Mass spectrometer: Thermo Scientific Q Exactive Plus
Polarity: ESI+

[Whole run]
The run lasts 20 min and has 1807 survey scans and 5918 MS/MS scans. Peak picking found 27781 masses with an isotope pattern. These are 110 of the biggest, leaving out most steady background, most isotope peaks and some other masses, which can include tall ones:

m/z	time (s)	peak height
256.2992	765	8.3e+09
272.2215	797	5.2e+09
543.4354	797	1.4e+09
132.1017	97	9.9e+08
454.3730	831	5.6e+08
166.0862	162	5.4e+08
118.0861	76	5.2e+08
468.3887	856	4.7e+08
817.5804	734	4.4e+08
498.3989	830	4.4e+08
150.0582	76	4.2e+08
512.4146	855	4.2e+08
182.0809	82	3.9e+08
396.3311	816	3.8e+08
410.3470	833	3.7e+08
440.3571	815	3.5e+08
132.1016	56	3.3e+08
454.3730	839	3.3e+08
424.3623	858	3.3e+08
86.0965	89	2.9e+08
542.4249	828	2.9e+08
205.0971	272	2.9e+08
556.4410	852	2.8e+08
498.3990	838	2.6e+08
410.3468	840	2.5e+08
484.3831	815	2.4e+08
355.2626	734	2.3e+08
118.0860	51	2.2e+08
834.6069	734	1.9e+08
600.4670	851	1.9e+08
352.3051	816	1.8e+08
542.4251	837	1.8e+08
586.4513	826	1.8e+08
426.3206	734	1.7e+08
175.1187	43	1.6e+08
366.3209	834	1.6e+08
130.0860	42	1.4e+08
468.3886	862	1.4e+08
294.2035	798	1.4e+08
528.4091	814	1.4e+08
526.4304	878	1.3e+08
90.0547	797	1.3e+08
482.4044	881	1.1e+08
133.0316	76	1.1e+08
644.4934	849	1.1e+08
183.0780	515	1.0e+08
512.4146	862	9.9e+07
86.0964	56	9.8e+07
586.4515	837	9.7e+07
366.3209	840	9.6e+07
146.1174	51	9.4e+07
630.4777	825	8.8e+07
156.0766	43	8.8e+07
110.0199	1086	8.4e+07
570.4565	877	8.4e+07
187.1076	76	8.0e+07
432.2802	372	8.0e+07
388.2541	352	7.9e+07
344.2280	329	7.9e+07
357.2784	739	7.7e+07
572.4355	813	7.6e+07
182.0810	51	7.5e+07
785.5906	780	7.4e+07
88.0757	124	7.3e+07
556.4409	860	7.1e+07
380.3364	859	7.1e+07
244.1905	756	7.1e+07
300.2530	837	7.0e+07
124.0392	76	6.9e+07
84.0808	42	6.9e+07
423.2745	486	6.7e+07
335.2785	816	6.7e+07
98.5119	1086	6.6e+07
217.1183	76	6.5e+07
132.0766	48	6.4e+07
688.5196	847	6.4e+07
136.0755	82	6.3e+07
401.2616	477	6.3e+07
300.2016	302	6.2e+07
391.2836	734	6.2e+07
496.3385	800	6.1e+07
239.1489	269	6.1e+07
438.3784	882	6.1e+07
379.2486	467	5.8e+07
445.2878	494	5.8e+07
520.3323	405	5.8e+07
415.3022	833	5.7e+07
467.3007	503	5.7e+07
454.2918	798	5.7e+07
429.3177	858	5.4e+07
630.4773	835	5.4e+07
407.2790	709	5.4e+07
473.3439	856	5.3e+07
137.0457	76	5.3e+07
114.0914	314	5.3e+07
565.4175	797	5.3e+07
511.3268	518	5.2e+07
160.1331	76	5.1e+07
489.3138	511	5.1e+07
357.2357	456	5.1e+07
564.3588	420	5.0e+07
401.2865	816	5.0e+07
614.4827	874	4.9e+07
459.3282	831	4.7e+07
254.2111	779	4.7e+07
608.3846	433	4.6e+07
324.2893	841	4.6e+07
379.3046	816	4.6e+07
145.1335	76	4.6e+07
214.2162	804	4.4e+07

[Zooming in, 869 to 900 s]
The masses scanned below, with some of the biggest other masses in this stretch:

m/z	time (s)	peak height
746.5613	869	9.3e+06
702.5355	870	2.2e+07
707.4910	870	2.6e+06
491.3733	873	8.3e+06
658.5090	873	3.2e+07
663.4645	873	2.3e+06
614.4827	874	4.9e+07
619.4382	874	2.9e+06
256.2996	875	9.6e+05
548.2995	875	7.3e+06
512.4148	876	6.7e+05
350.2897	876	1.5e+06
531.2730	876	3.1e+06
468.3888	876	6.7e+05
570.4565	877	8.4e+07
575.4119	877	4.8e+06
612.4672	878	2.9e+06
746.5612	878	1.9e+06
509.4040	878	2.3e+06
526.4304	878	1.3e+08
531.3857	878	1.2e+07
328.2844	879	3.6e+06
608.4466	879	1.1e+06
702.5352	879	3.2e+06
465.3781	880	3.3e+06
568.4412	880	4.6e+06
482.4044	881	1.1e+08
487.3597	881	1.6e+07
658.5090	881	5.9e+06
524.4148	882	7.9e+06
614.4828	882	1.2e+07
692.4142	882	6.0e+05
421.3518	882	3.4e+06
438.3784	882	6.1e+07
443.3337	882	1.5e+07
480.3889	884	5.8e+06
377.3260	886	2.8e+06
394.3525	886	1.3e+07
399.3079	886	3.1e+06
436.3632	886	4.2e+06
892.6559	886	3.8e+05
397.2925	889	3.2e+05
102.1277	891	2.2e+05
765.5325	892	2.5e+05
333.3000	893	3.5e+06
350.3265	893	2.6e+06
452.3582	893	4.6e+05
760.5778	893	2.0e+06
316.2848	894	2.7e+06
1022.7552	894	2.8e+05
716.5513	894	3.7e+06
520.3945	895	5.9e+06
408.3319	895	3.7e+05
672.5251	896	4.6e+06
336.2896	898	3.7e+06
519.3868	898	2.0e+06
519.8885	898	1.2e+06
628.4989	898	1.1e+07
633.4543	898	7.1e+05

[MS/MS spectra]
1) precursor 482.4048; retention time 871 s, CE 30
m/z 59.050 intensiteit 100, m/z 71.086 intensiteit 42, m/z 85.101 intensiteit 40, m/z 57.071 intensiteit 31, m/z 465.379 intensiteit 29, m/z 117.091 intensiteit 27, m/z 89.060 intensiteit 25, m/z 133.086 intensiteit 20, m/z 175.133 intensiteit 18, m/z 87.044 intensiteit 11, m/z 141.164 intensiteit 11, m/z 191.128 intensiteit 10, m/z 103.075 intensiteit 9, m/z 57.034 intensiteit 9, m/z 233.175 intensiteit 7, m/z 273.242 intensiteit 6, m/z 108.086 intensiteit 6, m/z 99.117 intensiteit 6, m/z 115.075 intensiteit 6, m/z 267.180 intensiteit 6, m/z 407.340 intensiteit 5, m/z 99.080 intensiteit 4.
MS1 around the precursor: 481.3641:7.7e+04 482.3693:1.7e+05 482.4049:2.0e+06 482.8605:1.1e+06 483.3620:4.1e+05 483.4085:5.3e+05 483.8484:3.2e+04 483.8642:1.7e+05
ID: Likely formula C25H52O7 ([M+NH4]+, ion C25H56NO7+). Likely class: Organooxygen compounds.
Chance of each structure for C25H52O7 [M+NH4]+: CCCCCCCCCCOCC(C)OCC(C)OCC(C)OCCOCCOCCO (in silico), p=21%; CCCCCCCCCCCCCOCCOCCOCCOCCOCCOCCO, p=3%; none of these, p=76%
Assigned peaks: 57.034 = C3H5O+; 57.071 = C4H9+; 59.050 = C3H7O+; 71.086 = C5H11+; 85.101 = C6H13+; 87.044 = C4H7O2+; 99.080 = C6H11O+; 99.117 = C7H15+; 103.075 = C5H11O2+; 115.075 = C6H11O2+; 117.091 = C6H13O2+; 141.164 = C10H21+; 175.133 = C9H19O3+; 191.128 = C9H19O4+; 233.175 = C12H25O4+; 267.180 = C12H27O6+; 465.379 = C25H53O7+

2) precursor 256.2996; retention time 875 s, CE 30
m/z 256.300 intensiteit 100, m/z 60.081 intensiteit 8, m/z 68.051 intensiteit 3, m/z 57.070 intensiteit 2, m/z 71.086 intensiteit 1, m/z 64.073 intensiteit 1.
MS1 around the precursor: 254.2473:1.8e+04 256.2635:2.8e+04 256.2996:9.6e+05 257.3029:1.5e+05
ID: Ion formula C17H38N+; adduct and structure open. Likely class: Organonitrogen compounds.
Assigned peaks: 57.070 = C4H9+; 60.081 = C3H10N+; 71.086 = C5H11+; 256.300 = C17H38N+ (precursor)

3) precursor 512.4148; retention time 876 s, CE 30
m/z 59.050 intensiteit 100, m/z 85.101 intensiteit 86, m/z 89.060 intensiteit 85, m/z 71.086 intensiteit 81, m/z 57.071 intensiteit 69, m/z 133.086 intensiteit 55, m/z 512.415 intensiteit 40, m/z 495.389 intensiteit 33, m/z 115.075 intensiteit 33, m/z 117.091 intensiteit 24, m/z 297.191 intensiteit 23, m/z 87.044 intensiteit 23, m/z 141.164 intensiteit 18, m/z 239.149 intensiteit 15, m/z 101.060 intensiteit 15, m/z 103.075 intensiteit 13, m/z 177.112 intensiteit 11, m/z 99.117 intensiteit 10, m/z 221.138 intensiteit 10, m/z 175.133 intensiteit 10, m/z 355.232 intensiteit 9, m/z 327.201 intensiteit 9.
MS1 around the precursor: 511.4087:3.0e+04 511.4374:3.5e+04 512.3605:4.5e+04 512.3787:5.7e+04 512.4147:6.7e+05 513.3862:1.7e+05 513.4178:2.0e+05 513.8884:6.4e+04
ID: Likely formula C26H54O8 ([M+NH4]+, ion C26H58NO8+).
Chance of each structure for C26H54O8 [M+NH4]+: CCCCCCCCCCOCC(C)OCC(C)OCCOCCOCCOCCOCCO (in silico), p=20%; Dodecylheptaglycol, CCCCCCCCCCCCOCCOCCOCCOCCOCCOCCOCCO, p=3%; none of these, p=77%
Assigned peaks: 57.071 = C4H9+; 59.050 = C3H7O+; 71.086 = C5H11+; 85.101 = C6H13+; 87.044 = C4H7O2+; 89.060 = C4H9O2+; 99.117 = C7H15+; 101.060 = C5H9O2+; 103.075 = C5H11O2+; 115.075 = C6H11O2+; 117.091 = C6H13O2+; 133.086 = C6H13O3+; 141.164 = C10H21+; 175.133 = C9H19O3+; 177.112 = C8H17O4+; 221.138 = C10H21O5+; 239.149 = C10H23O6+; 297.191 = C13H29O7+; 327.201 = C14H31O8+; 355.232 = C16H35O8+; 495.389 = C26H55O8+; 512.415 = C26H58NO8+ (precursor)

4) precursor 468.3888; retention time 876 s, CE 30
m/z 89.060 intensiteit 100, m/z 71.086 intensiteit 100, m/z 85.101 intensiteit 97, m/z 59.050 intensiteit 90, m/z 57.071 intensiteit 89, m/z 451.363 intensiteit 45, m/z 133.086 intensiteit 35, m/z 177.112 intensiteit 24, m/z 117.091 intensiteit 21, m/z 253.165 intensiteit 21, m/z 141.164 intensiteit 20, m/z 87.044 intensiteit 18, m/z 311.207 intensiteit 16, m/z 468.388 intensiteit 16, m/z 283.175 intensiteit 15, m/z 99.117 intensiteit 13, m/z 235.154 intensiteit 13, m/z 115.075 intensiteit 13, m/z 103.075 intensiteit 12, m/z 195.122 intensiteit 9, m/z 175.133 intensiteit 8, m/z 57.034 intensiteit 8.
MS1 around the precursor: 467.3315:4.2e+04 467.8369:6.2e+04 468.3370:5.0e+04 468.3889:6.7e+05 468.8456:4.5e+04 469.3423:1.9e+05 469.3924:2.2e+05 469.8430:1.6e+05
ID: Likely formula C24H50O7 ([M+NH4]+, ion C24H54NO7+). Likely class: Organooxygen compounds.
Chance of each structure for C24H50O7 [M+NH4]+: CCCCCCCCCCOCC(C)OCC(C)OCCOCCOCCOCCO (in silico), p=17%; none of these, p=83%
Assigned peaks: 57.034 = C3H5O+; 57.071 = C4H9+; 59.050 = C3H7O+; 71.086 = C5H11+; 85.101 = C6H13+; 87.044 = C4H7O2+; 99.117 = C7H15+; 103.075 = C5H11O2+; 115.075 = C6H11O2+; 117.091 = C6H13O2+; 141.164 = C10H21+; 175.133 = C9H19O3+; 195.122 = C8H19O5+; 235.154 = C11H23O5+; 253.165 = C11H25O6+; 283.175 = C12H27O7+; 311.207 = C14H31O7+; 451.363 = C24H51O7+; 468.388 = C24H54NO7+ (precursor)

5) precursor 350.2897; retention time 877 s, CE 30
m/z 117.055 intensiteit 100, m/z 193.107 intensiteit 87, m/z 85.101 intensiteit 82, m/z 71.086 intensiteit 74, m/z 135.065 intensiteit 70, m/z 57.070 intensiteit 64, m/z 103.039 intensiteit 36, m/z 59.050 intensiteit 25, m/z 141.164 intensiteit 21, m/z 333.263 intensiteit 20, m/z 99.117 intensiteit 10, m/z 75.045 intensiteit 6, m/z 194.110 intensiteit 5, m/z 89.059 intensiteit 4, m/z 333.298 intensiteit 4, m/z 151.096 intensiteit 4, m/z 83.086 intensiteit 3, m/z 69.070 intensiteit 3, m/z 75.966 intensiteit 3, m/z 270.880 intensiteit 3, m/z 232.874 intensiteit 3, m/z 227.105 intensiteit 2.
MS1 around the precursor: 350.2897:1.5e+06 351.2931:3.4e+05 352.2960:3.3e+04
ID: Ion formula probably C18H40NO5+.
Assigned peaks: 57.070 = C4H9+; 59.050 = C3H7O+; 71.086 = C5H11+; 75.045 = C3H7O2+; 85.101 = C6H13+; 99.117 = C7H15+; 103.039 = C4H7O3+; 117.055 = C5H9O3+; 135.065 = C5H11O4+; 141.164 = C10H21+; 193.107 = C8H17O5+; 333.263 = C18H37O5+

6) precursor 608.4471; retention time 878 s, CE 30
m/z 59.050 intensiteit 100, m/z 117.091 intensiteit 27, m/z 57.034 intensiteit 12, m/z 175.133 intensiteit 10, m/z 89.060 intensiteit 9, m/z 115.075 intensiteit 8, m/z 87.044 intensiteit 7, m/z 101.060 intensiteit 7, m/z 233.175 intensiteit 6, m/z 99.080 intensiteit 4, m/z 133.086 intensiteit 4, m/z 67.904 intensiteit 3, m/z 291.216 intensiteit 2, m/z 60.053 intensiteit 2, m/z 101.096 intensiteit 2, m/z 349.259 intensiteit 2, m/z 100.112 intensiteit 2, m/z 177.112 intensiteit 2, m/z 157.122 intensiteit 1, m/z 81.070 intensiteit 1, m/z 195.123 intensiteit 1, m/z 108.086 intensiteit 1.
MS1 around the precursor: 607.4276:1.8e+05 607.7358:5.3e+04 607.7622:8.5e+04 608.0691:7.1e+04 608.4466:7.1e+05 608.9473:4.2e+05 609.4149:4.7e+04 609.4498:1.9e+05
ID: Low-mass fragments fit 117.091 C6H13O2+, 115.075 C6H11O2+, 101.060 C5H9O2+, 89.060 C4H9O2+, 87.044 C4H7O2+, 59.050 C3H7O+, 57.034 C3H5O+. Formula: undetermined. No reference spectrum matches.

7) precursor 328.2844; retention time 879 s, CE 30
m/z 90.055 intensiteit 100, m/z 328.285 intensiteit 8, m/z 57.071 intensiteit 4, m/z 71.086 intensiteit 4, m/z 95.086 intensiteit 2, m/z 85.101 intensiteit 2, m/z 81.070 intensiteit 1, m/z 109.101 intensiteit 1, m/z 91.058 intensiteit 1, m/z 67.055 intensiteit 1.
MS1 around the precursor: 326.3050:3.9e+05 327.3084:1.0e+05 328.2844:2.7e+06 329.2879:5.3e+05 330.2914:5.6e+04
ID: [M+H]+, C19H37NO3, CCCCCCCCCCCCCCCC(=O)NC(C)C(=O)O, Ala-C16:0 [level 2] The spectrum does not place double bonds or branches.
Assigned peaks: 57.071 = C4H9+; 67.055 = C5H7+; 71.086 = C5H11+; 81.070 = C6H9+; 85.101 = C6H13+; 90.055 = C3H8NO2+; 95.086 = C7H11+; 109.101 = C8H13+; 328.285 = C19H38NO3+ (precursor)

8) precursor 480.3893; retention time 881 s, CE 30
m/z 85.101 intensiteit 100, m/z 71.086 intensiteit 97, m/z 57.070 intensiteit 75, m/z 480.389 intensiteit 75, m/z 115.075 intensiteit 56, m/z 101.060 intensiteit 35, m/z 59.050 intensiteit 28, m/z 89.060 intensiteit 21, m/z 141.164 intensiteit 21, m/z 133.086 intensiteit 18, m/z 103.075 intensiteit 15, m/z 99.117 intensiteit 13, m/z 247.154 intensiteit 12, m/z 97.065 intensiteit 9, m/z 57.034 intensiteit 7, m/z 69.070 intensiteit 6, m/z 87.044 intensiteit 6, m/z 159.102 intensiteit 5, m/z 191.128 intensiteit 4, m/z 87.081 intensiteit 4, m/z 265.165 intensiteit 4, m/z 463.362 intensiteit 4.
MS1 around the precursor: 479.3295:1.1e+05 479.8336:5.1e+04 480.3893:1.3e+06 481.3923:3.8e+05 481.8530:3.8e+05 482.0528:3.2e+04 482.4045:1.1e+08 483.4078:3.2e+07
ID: Likely formula C25H50O7 ([M+NH4]+, ion C25H54NO7+).
Assigned peaks: 57.034 = C3H5O+; 57.070 = C4H9+; 59.050 = C3H7O+; 69.070 = C5H9+; 71.086 = C5H11+; 85.101 = C6H13+; 87.044 = C4H7O2+; 87.081 = C5H11O+; 97.065 = C6H9O+; 99.117 = C7H15+; 101.060 = C5H9O2+; 103.075 = C5H11O2+; 115.075 = C6H11O2+; 141.164 = C10H21+; 159.102 = C8H15O3+; 191.128 = C9H19O4+; 247.154 = C12H23O5+; 265.165 = C12H25O6+; 480.389 = C25H54NO7+ (precursor)

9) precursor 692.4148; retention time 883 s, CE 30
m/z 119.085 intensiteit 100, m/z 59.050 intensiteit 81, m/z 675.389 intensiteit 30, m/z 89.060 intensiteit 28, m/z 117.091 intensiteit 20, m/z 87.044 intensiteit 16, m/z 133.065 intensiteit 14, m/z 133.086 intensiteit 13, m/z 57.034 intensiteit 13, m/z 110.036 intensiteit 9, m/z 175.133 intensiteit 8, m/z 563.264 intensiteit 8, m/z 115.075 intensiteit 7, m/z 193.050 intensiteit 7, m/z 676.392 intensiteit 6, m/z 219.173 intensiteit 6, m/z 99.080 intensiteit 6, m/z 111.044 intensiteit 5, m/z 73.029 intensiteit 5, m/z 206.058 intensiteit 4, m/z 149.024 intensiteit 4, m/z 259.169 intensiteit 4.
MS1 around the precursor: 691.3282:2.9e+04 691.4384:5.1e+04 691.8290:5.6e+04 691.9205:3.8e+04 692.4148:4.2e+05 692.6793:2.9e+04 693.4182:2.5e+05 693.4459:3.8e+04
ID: Mass differences fit NH3 to 675.389. Low-mass fragments fit 119.085 C9H11+, 117.091 C6H13O2+, 115.075 C6H11O2+, 111.044 C6H7O2+, 99.080 C6H11O+, 89.060 C4H9O2+, 87.044 C4H7O2+, 73.029 C3H5O2+, 59.050 C3H7O+, 57.034 C3H5O+. Commonly read as 89.060 (polyethylene glycol unit), though other structures fit. Formula candidates: C33H62N3O10S+, score 0.16. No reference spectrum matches.

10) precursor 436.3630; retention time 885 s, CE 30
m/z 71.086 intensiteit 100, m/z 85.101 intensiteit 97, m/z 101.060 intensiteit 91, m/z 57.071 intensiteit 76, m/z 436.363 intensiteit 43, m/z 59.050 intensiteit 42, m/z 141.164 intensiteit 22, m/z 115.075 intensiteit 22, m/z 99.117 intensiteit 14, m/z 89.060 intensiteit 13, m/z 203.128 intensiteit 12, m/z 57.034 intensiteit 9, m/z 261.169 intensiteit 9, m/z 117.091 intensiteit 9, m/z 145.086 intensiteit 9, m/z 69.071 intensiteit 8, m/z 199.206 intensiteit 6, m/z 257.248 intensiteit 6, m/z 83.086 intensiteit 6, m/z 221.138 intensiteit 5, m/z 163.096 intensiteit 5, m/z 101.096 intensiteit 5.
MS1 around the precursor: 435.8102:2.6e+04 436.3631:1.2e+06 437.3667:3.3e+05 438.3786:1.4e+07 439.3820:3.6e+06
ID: Likely formula C23H46O6 ([M+NH4]+, ion C23H50NO6+).
Assigned peaks: 57.034 = C3H5O+; 57.071 = C4H9+; 59.050 = C3H7O+; 69.071 = C5H9+; 71.086 = C5H11+; 83.086 = C6H11+; 85.101 = C6H13+; 99.117 = C7H15+; 101.060 = C5H9O2+; 101.096 = C6H13O+; 115.075 = C6H11O2+; 117.091 = C6H13O2+; 141.164 = C10H21+; 145.086 = C7H13O3+; 163.096 = C7H15O4+; 199.206 = C13H27O+; 203.128 = C10H19O4+; 257.248 = C16H33O2+; 436.363 = C23H50NO6+ (precursor)

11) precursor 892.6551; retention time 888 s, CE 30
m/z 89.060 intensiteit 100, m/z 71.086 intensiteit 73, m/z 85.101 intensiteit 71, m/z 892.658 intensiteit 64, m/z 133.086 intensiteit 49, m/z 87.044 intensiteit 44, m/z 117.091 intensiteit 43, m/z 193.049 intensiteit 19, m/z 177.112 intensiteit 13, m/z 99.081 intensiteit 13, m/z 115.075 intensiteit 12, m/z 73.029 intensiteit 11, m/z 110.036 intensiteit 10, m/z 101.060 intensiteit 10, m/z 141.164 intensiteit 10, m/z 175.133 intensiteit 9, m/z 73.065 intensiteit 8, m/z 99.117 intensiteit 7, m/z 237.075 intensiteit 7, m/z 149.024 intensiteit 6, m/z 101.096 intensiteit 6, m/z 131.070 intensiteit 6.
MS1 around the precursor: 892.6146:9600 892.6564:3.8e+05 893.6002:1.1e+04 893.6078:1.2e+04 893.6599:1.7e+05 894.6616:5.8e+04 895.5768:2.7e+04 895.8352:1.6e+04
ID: Likely formula C44H90O16 ([M+NH4]+, ion C44H94NO16+). Likely class: Organooxygen compounds.
Chance of each structure for C44H90O16 [M+NH4]+: CCCCCCCCCCOCC(C)OCC(C)OCC(C)OCC(C)OCCOCCOCCOCCOCCOCCOCCOCCOCCOCCOCCO (in silico), p=21%; none of these, p=79%
Assigned peaks: 71.086 = C5H11+; 73.029 = C3H5O2+; 73.065 = C4H9O+; 85.101 = C6H13+; 87.044 = C4H7O2+; 89.060 = C4H9O2+; 99.081 = C6H11O+; 99.117 = C7H15+; 101.060 = C5H9O2+; 101.096 = C6H13O+; 110.036 = C6H6O2+•; 115.075 = C6H11O2+; 117.091 = C6H13O2+; 131.070 = C6H11O3+; 133.086 = C6H13O3+; 141.164 = C10H21+; 149.024 = C8H5O3+; 175.133 = C9H19O3+; 177.112 = C8H17O4+; 193.049 = C10H9O4+; 237.075 = C12H13O5+; 892.658 = C44H94NO16+ (precursor)

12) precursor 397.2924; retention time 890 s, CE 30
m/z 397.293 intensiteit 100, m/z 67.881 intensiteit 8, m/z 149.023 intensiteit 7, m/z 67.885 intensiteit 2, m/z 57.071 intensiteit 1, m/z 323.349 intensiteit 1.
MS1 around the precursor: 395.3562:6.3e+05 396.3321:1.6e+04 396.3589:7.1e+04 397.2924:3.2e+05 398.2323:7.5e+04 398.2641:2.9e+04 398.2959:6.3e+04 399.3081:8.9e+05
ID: Ion formula C21H42NaO5+; adduct and structure open. Another ion of the same compound would help confirm this.

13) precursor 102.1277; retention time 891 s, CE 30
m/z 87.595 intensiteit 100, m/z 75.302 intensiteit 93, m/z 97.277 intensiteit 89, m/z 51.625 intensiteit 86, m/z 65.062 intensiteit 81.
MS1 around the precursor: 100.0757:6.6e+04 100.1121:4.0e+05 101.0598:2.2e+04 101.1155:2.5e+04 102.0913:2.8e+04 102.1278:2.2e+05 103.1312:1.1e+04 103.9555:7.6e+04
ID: Ion formula probably C6H16N+. This scan alone may not settle the call. Much of the strong signal is not assigned to this ion.

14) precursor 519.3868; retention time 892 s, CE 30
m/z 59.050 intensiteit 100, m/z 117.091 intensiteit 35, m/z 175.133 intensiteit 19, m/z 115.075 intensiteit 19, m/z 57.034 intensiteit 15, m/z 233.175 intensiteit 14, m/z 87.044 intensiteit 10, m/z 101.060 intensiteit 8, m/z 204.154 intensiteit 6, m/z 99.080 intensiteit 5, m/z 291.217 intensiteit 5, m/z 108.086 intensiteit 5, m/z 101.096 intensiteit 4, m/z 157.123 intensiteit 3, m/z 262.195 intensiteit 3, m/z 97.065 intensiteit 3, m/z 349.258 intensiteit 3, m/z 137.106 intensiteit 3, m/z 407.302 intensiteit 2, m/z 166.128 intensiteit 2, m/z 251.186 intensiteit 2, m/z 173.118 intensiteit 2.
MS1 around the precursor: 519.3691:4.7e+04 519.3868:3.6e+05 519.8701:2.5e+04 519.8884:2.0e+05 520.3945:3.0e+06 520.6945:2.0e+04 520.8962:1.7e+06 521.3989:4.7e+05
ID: Low-mass fragments fit 117.091 C6H13O2+, 115.075 C6H11O2+, 101.060 C5H9O2+, 99.080 C6H11O+, 87.044 C4H7O2+, 59.050 C3H7O+, 57.034 C3H5O+. Formula: undetermined. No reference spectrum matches.

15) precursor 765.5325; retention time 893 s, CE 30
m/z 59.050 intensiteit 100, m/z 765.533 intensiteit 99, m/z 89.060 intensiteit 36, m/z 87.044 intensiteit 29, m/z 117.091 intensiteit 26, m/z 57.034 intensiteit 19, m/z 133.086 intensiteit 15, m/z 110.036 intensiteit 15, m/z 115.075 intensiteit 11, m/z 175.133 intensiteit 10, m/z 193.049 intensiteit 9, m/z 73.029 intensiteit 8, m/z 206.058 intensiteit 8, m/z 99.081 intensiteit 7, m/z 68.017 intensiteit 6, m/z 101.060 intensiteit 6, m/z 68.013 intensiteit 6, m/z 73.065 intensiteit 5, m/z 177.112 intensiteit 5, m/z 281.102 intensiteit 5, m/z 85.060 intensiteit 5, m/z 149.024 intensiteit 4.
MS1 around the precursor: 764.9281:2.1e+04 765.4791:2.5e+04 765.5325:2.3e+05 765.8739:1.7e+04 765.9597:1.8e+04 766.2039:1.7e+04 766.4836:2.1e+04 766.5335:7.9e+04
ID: Ion formula probably C38H78NaO13+. Another ion of the same compound would help confirm this.
Assigned peaks: 57.034 = C3H5O+; 59.050 = C3H7O+; 73.029 = C3H5O2+; 73.065 = C4H9O+; 87.044 = C4H7O2+; 89.060 = C4H9O2+; 99.081 = C6H11O+; 101.060 = C5H9O2+; 110.036 = C6H6O2+•; 115.075 = C6H11O2+; 117.091 = C6H13O2+; 133.086 = C6H13O3+; 149.024 = C8H5O3+; 175.133 = C9H19O3+; 177.112 = C8H17O4+; 193.049 = C10H9O4+; 281.102 = C14H17O6+; 765.533 = C38H78NaO13+ (precursor)

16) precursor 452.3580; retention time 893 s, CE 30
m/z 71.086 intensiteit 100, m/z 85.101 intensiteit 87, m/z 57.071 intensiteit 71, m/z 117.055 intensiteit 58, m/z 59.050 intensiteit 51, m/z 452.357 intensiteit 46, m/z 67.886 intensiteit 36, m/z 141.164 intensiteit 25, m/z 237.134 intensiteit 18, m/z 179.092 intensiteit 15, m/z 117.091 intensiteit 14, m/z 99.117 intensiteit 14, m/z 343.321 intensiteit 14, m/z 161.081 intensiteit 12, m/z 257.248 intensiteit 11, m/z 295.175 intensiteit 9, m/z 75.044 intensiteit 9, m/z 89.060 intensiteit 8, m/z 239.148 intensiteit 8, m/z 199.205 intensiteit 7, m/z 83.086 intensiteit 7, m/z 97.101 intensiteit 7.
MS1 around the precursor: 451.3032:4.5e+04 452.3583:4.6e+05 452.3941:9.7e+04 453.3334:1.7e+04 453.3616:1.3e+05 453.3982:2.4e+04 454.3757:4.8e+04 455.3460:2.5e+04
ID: Likely formula C23H46O7 ([M+NH4]+, ion C23H50NO7+).
Assigned peaks: 57.071 = C4H9+; 59.050 = C3H7O+; 71.086 = C5H11+; 75.044 = C3H7O2+; 83.086 = C6H11+; 85.101 = C6H13+; 89.060 = C4H9O2+; 97.101 = C7H13+; 99.117 = C7H15+; 117.055 = C5H9O3+; 117.091 = C6H13O2+; 141.164 = C10H21+; 161.081 = C7H13O4+; 179.092 = C7H15O5+; 199.205 = C13H27O+; 237.134 = C10H21O6+; 239.148 = C10H23O6+; 257.248 = C16H33O2+; 295.175 = C13H27O7+; 343.321 = C21H43O3+; 452.357 = C23H50NO7+ (precursor)

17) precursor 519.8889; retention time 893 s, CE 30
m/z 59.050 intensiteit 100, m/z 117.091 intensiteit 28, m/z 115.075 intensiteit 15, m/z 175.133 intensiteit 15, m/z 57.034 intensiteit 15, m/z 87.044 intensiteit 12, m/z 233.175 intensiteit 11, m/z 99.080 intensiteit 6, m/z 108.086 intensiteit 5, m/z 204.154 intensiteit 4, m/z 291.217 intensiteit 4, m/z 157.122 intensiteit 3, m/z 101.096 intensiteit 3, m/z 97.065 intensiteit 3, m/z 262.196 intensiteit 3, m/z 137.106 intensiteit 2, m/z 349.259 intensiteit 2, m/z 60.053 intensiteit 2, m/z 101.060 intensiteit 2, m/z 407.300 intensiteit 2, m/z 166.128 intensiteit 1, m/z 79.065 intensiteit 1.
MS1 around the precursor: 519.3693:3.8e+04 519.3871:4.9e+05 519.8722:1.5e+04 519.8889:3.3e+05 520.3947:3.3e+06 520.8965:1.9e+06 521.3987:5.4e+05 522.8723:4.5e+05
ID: Low-mass fragments fit 117.091 C6H13O2+, 115.075 C6H11O2+, 99.080 C6H11O+, 87.044 C4H7O2+, 59.050 C3H7O+, 57.034 C3H5O+. Formula: undetermined. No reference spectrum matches. The spectrum may be mixed.

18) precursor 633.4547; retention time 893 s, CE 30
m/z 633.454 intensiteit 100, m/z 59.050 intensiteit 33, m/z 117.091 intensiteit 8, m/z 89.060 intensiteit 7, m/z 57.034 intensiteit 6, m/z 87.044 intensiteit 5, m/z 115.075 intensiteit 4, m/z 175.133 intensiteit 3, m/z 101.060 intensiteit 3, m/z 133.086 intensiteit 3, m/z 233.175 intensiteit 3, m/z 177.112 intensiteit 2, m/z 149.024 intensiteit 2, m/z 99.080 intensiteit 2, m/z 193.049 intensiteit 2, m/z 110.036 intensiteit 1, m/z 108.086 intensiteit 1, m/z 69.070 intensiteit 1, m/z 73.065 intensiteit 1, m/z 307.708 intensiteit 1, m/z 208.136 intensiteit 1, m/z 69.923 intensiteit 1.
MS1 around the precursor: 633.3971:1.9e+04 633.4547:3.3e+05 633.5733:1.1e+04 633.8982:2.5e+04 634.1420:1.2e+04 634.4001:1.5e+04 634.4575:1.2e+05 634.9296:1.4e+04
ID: Likely formula C32H66O10 ([M+Na]+, ion C32H66NaO10+). Another ion of the same compound would help confirm this.
Assigned peaks: 57.034 = C3H5O+; 59.050 = C3H7O+; 87.044 = C4H7O2+; 89.060 = C4H9O2+; 99.080 = C6H11O+; 101.060 = C5H9O2+; 115.075 = C6H11O2+; 117.091 = C6H13O2+; 133.086 = C6H13O3+; 149.024 = C8H5O3+; 175.133 = C9H19O3+; 177.112 = C8H17O4+; 193.049 = C10H9O4+; 233.175 = C12H25O4+; 633.454 = C32H66NaO10+ (precursor)

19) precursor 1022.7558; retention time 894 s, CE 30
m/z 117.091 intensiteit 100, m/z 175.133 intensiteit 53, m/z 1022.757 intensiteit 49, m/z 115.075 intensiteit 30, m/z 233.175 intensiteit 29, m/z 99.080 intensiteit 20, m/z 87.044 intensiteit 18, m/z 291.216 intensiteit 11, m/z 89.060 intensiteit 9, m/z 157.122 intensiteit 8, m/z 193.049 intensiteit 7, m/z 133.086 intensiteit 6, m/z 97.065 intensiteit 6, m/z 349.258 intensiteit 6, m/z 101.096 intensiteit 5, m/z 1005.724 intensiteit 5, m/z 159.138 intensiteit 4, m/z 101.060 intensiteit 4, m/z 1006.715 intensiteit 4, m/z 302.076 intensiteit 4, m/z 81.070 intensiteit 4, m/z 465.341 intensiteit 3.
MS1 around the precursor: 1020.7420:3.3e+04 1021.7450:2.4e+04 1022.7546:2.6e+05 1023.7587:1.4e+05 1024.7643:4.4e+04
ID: Tentatively CC(O)COC(C)COC(C)COC(C)COC(C)COC(C)COC(C)COC(C)COC(C)COC(C)COC(C)COC(C)COC(C)COC(C)COC(C)COC(C)COC(C)CO (C51H104O18, [M+NH4]+).
Chance of each structure for C51H104O18 [M+NH4]+: CC(O)COC(C)COC(C)COC(C)COC(C)COC(C)COC(C)COC(C)COC(C)COC(C)COC(C)COC(C)COC(C)COC(C)COC(C)COC(C)COC(C)CO, p=59%; none of these, p=41%
Assigned peaks: 87.044 = C4H7O2+; 89.060 = C4H9O2+; 97.065 = C6H9O+; 99.080 = C6H11O+; 101.060 = C5H9O2+; 101.096 = C6H13O+; 115.075 = C6H11O2+; 117.091 = C6H13O2+; 133.086 = C6H13O3+; 157.122 = C9H17O2+; 159.138 = C9H19O2+; 175.133 = C9H19O3+; 193.049 = C10H9O4+; 233.175 = C12H25O4+; 291.216 = C15H31O5+; 349.258 = C18H37O6+; 1022.757 = C51H108NO18+ (precursor)

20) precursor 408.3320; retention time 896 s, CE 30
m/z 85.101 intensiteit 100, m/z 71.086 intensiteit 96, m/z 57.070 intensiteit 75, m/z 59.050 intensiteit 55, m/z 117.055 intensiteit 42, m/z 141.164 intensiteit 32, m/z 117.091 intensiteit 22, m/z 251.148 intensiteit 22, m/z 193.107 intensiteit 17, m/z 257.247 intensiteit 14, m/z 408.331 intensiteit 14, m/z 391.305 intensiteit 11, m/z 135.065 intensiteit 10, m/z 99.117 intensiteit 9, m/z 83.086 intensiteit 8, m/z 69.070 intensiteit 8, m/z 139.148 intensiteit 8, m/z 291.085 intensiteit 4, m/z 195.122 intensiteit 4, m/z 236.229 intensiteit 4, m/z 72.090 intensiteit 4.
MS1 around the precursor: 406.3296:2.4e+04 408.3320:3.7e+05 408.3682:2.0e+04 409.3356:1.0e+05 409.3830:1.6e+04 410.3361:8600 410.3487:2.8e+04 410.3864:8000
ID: Likely formula C21H42O6 ([M+NH4]+, ion C21H46NO6+).
Assigned peaks: 57.070 = C4H9+; 59.050 = C3H7O+; 69.070 = C5H9+; 71.086 = C5H11+; 83.086 = C6H11+; 85.101 = C6H13+; 99.117 = C7H15+; 117.055 = C5H9O3+; 117.091 = C6H13O2+; 135.065 = C5H11O4+; 139.148 = C10H19+; 141.164 = C10H21+; 193.107 = C8H17O5+; 195.122 = C8H19O5+; 251.148 = C11H23O6+; 257.247 = C16H33O2+; 391.305 = C21H43O6+; 408.331 = C21H46NO6+ (precursor)

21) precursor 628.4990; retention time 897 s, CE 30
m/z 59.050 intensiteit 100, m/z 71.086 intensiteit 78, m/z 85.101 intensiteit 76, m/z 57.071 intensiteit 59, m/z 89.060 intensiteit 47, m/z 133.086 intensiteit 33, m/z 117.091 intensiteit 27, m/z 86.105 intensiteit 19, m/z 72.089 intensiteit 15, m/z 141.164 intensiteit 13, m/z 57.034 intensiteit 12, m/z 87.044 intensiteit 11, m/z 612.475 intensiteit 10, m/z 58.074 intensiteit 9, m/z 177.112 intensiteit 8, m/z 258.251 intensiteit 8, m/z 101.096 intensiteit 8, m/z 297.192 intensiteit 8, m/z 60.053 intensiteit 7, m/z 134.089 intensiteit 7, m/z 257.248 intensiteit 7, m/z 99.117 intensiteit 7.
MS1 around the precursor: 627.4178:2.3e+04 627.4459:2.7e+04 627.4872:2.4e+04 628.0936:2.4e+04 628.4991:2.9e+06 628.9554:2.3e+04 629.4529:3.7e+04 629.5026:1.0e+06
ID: Elutes with scan 18, and the two masses fit one molecule, C32H66O10, as [M+Na]+ there and [M+NH4]+ here. That would make the ion C32H70NO10+.
Chance of each structure for C32H66O10 [M+NH4]+: CCCCCCCCCCOCC(C)OCC(C)OCC(C)OCC(C)OCCOCCOCCOCCOCCO (in silico), p=17%; none of these, p=83%
Assigned peaks: 57.034 = C3H5O+; 57.071 = C4H9+; 59.050 = C3H7O+; 71.086 = C5H11+; 85.101 = C6H13+; 87.044 = C4H7O2+; 89.060 = C4H9O2+; 99.117 = C7H15+; 101.096 = C6H13O+; 117.091 = C6H13O2+; 133.086 = C6H13O3+; 141.164 = C10H21+; 177.112 = C8H17O4+; 257.248 = C16H33O2+; 297.192 = C13H29O7+

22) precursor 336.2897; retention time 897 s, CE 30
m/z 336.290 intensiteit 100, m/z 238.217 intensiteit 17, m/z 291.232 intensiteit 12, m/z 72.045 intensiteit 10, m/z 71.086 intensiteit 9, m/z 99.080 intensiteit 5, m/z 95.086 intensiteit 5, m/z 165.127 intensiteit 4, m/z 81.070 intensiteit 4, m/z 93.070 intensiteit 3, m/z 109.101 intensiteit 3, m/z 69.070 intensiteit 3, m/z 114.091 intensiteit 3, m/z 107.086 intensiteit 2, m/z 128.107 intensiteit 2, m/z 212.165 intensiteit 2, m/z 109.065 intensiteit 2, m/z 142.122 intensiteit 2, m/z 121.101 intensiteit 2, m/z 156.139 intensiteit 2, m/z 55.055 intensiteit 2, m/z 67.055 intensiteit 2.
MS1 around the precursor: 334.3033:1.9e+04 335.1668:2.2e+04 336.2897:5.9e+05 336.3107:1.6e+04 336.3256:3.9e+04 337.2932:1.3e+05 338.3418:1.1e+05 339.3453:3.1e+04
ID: Likely formula C21H37NO2 ([M+H]+, ion C21H38NO2+).
Assigned peaks: 55.055 = C4H7+; 67.055 = C5H7+; 69.070 = C5H9+; 71.086 = C5H11+; 72.045 = C3H6NO+; 81.070 = C6H9+; 93.070 = C7H9+; 95.086 = C7H11+; 99.080 = C6H11O+; 107.086 = C8H11+; 109.065 = C7H9O+; 109.101 = C8H13+; 114.091 = C6H12NO+; 121.101 = C9H13+; 128.107 = C7H14NO+; 142.122 = C8H16NO+; 156.139 = C9H18NO+; 165.127 = C11H17O+; 212.165 = C12H22NO2+; 238.217 = C15H28NO+; 291.232 = C19H31O2+; 336.290 = C21H38NO2+ (precursor)

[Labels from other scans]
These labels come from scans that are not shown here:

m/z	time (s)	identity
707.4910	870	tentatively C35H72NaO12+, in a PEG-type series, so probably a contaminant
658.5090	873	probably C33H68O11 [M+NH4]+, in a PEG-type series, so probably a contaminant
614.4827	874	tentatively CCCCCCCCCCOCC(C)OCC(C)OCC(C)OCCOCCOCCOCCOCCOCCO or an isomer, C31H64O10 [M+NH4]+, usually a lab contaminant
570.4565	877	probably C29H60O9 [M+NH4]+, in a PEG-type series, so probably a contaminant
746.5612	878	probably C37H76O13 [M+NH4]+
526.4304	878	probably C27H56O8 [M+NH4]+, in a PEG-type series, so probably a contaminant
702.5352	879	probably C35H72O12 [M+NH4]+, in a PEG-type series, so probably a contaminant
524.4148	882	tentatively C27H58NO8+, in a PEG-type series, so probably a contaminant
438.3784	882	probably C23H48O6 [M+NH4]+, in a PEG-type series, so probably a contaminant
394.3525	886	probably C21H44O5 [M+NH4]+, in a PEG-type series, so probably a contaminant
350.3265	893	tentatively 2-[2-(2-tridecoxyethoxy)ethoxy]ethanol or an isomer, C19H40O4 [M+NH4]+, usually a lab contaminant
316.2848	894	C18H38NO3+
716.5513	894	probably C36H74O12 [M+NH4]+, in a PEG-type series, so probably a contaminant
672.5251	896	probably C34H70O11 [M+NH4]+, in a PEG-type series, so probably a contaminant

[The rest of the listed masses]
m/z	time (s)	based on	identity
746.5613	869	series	probably an ethoxylated polymer, one of a series with steps of C2H4O
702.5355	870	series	probably an ethoxylated polymer, one of a series with steps of C2H4O
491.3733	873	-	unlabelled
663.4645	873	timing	probably [M+Na]+ of the molecule that gives 658.5090 (C33H68O11), in a PEG-type series, so probably a contaminant
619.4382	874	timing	probably [M+Na]+ of the molecule that gives 614.4827 (C31H64O10), usually a lab contaminant
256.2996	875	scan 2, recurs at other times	C17H38N+ (perhaps background, or a peak's tail)
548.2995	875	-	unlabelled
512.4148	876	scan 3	probably C26H54O8 [M+NH4]+
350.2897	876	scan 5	tentatively C18H40NO5+
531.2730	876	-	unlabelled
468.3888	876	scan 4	probably C24H50O7 [M+NH4]+
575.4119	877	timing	probably [M+Na]+ of the molecule that gives 570.4565 (C29H60O9), in a PEG-type series, so probably a contaminant
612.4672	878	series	probably an ethoxylated polymer, one of a series with steps of C2H4O
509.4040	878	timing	probably [M+H]+ of the molecule that gives 526.4304 (C27H56O8), in a PEG-type series, so probably a contaminant
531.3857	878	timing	probably [M+Na]+ of the molecule that gives 526.4304 (C27H56O8), in a PEG-type series, so probably a contaminant
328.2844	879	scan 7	putatively Ala-C16:0 or an isomer, C19H37NO3 [M+H]+
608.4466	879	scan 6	unlabelled
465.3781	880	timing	probably [M+H]+ of the molecule that gives 482.4044 (C25H52O7), in a PEG-type series, so probably a contaminant
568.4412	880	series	probably an ethoxylated polymer, one of a series with steps of C2H4O
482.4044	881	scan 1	probably C25H52O7 [M+NH4]+, in a PEG-type series, so probably a contaminant
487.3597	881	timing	probably [M+Na]+ of the molecule that gives 482.4044 (C25H52O7), in a PEG-type series, so probably a contaminant
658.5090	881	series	probably an ethoxylated polymer, one of a series with steps of C2H4O
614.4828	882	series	probably an ethoxylated polymer, one of a series with steps of C2H4O
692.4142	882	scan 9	unlabelled
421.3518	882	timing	probably [M+H]+ of the molecule that gives 438.3784 (C23H48O6), in a PEG-type series, so probably a contaminant
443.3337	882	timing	probably [M+Na]+ of the molecule that gives 438.3784 (C23H48O6), in a PEG-type series, so probably a contaminant
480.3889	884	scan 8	probably C25H50O7 [M+NH4]+, in a PEG-type series, so probably a contaminant
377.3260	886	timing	probably [M+H]+ of the molecule that gives 394.3525 (C21H44O5), in a PEG-type series, so probably a contaminant
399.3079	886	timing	probably [M+Na]+ of the molecule that gives 394.3525 (C21H44O5), in a PEG-type series, so probably a contaminant
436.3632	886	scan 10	probably C23H46O6 [M+NH4]+, in a PEG-type series, so probably a contaminant
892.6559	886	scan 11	probably C44H90O16 [M+NH4]+
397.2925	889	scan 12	probably C21H42NaO5+
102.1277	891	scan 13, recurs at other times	tentatively C6H16N+ (the spectrum may be mixed) (perhaps background, or a peak's tail)
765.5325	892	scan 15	tentatively C38H78NaO13+
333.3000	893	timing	probably [M+H]+ of the molecule that gives 350.3265 (tentatively 2-[2-(2-tridecoxyethoxy)ethoxy]ethanol or an isomer), usually a lab contaminant
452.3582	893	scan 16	probably C23H46O7 [M+NH4]+
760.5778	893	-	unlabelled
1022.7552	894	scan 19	tentatively CC(O)COC(C)COC(C)COC(C)COC(C)COC(C)COC(C)COC(C)COC(C)COC(C)COC(C)COC(C)COC(C)COC(C)COC(C)COC(C)COC(C)CO, C51H104O18 [M+NH4]+, usually a lab contaminant
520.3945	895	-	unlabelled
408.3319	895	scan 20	probably C21H42O6 [M+NH4]+
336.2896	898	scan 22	probably C21H37NO2 [M+H]+
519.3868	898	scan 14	unlabelled
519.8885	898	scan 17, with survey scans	probably an isotope peak of 519.3868
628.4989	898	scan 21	probably C32H66O10 [M+NH4]+, in a PEG-type series, so probably a contaminant
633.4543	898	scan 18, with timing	probably [M+Na]+ of the molecule that gives 628.4989 (C32H66O10), in a PEG-type series, so probably a contaminant

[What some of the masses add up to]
- At 873 s, 2 masses probably come from one molecule, C33H68O11, in a PEG-type series, so probably a contaminant: 658.5090 [M+NH4]+ and 663.4645 [M+Na]+.
- At 874 s, 2 masses probably come from one molecule, tentatively CCCCCCCCCCOCC(C)OCC(C)OCC(C)OCCOCCOCCOCCOCCOCCO or an isomer (C31H64O10), usually a lab contaminant: 614.4827 [M+NH4]+ and 619.4382 [M+Na]+.
- At 877 s, 2 masses probably come from one molecule, C29H60O9, in a PEG-type series, so probably a contaminant: 570.4565 [M+NH4]+ and 575.4119 [M+Na]+.
- At 878 s, 3 masses probably come from one molecule, C27H56O8, in a PEG-type series, so probably a contaminant: 526.4304 [M+NH4]+, 509.4040 [M+H]+ and 531.3857 [M+Na]+.
- At 881 s, 3 masses probably come from one molecule, C25H52O7, in a PEG-type series, so probably a contaminant: 482.4044 [M+NH4]+, 465.3781 [M+H]+ and 487.3597 [M+Na]+.
- At 882 s, 3 masses probably come from one molecule, C23H48O6, in a PEG-type series, so probably a contaminant: 438.3784 [M+NH4]+, 421.3518 [M+H]+ and 443.3337 [M+Na]+.
- At 886 s, 3 masses probably come from one molecule, C21H44O5, in a PEG-type series, so probably a contaminant: 394.3525 [M+NH4]+, 377.3260 [M+H]+ and 399.3079 [M+Na]+.
- At 893 s, 2 masses probably come from one molecule, tentatively 2-[2-(2-tridecoxyethoxy)ethoxy]ethanol or an isomer (C19H40O4), usually a lab contaminant: 350.3265 [M+NH4]+ and 333.3000 [M+H]+.
- At 898 s, 2 masses probably come from one molecule, C32H66O10, in a PEG-type series, so probably a contaminant: 628.4989 [M+NH4]+ and 633.4543 [M+Na]+.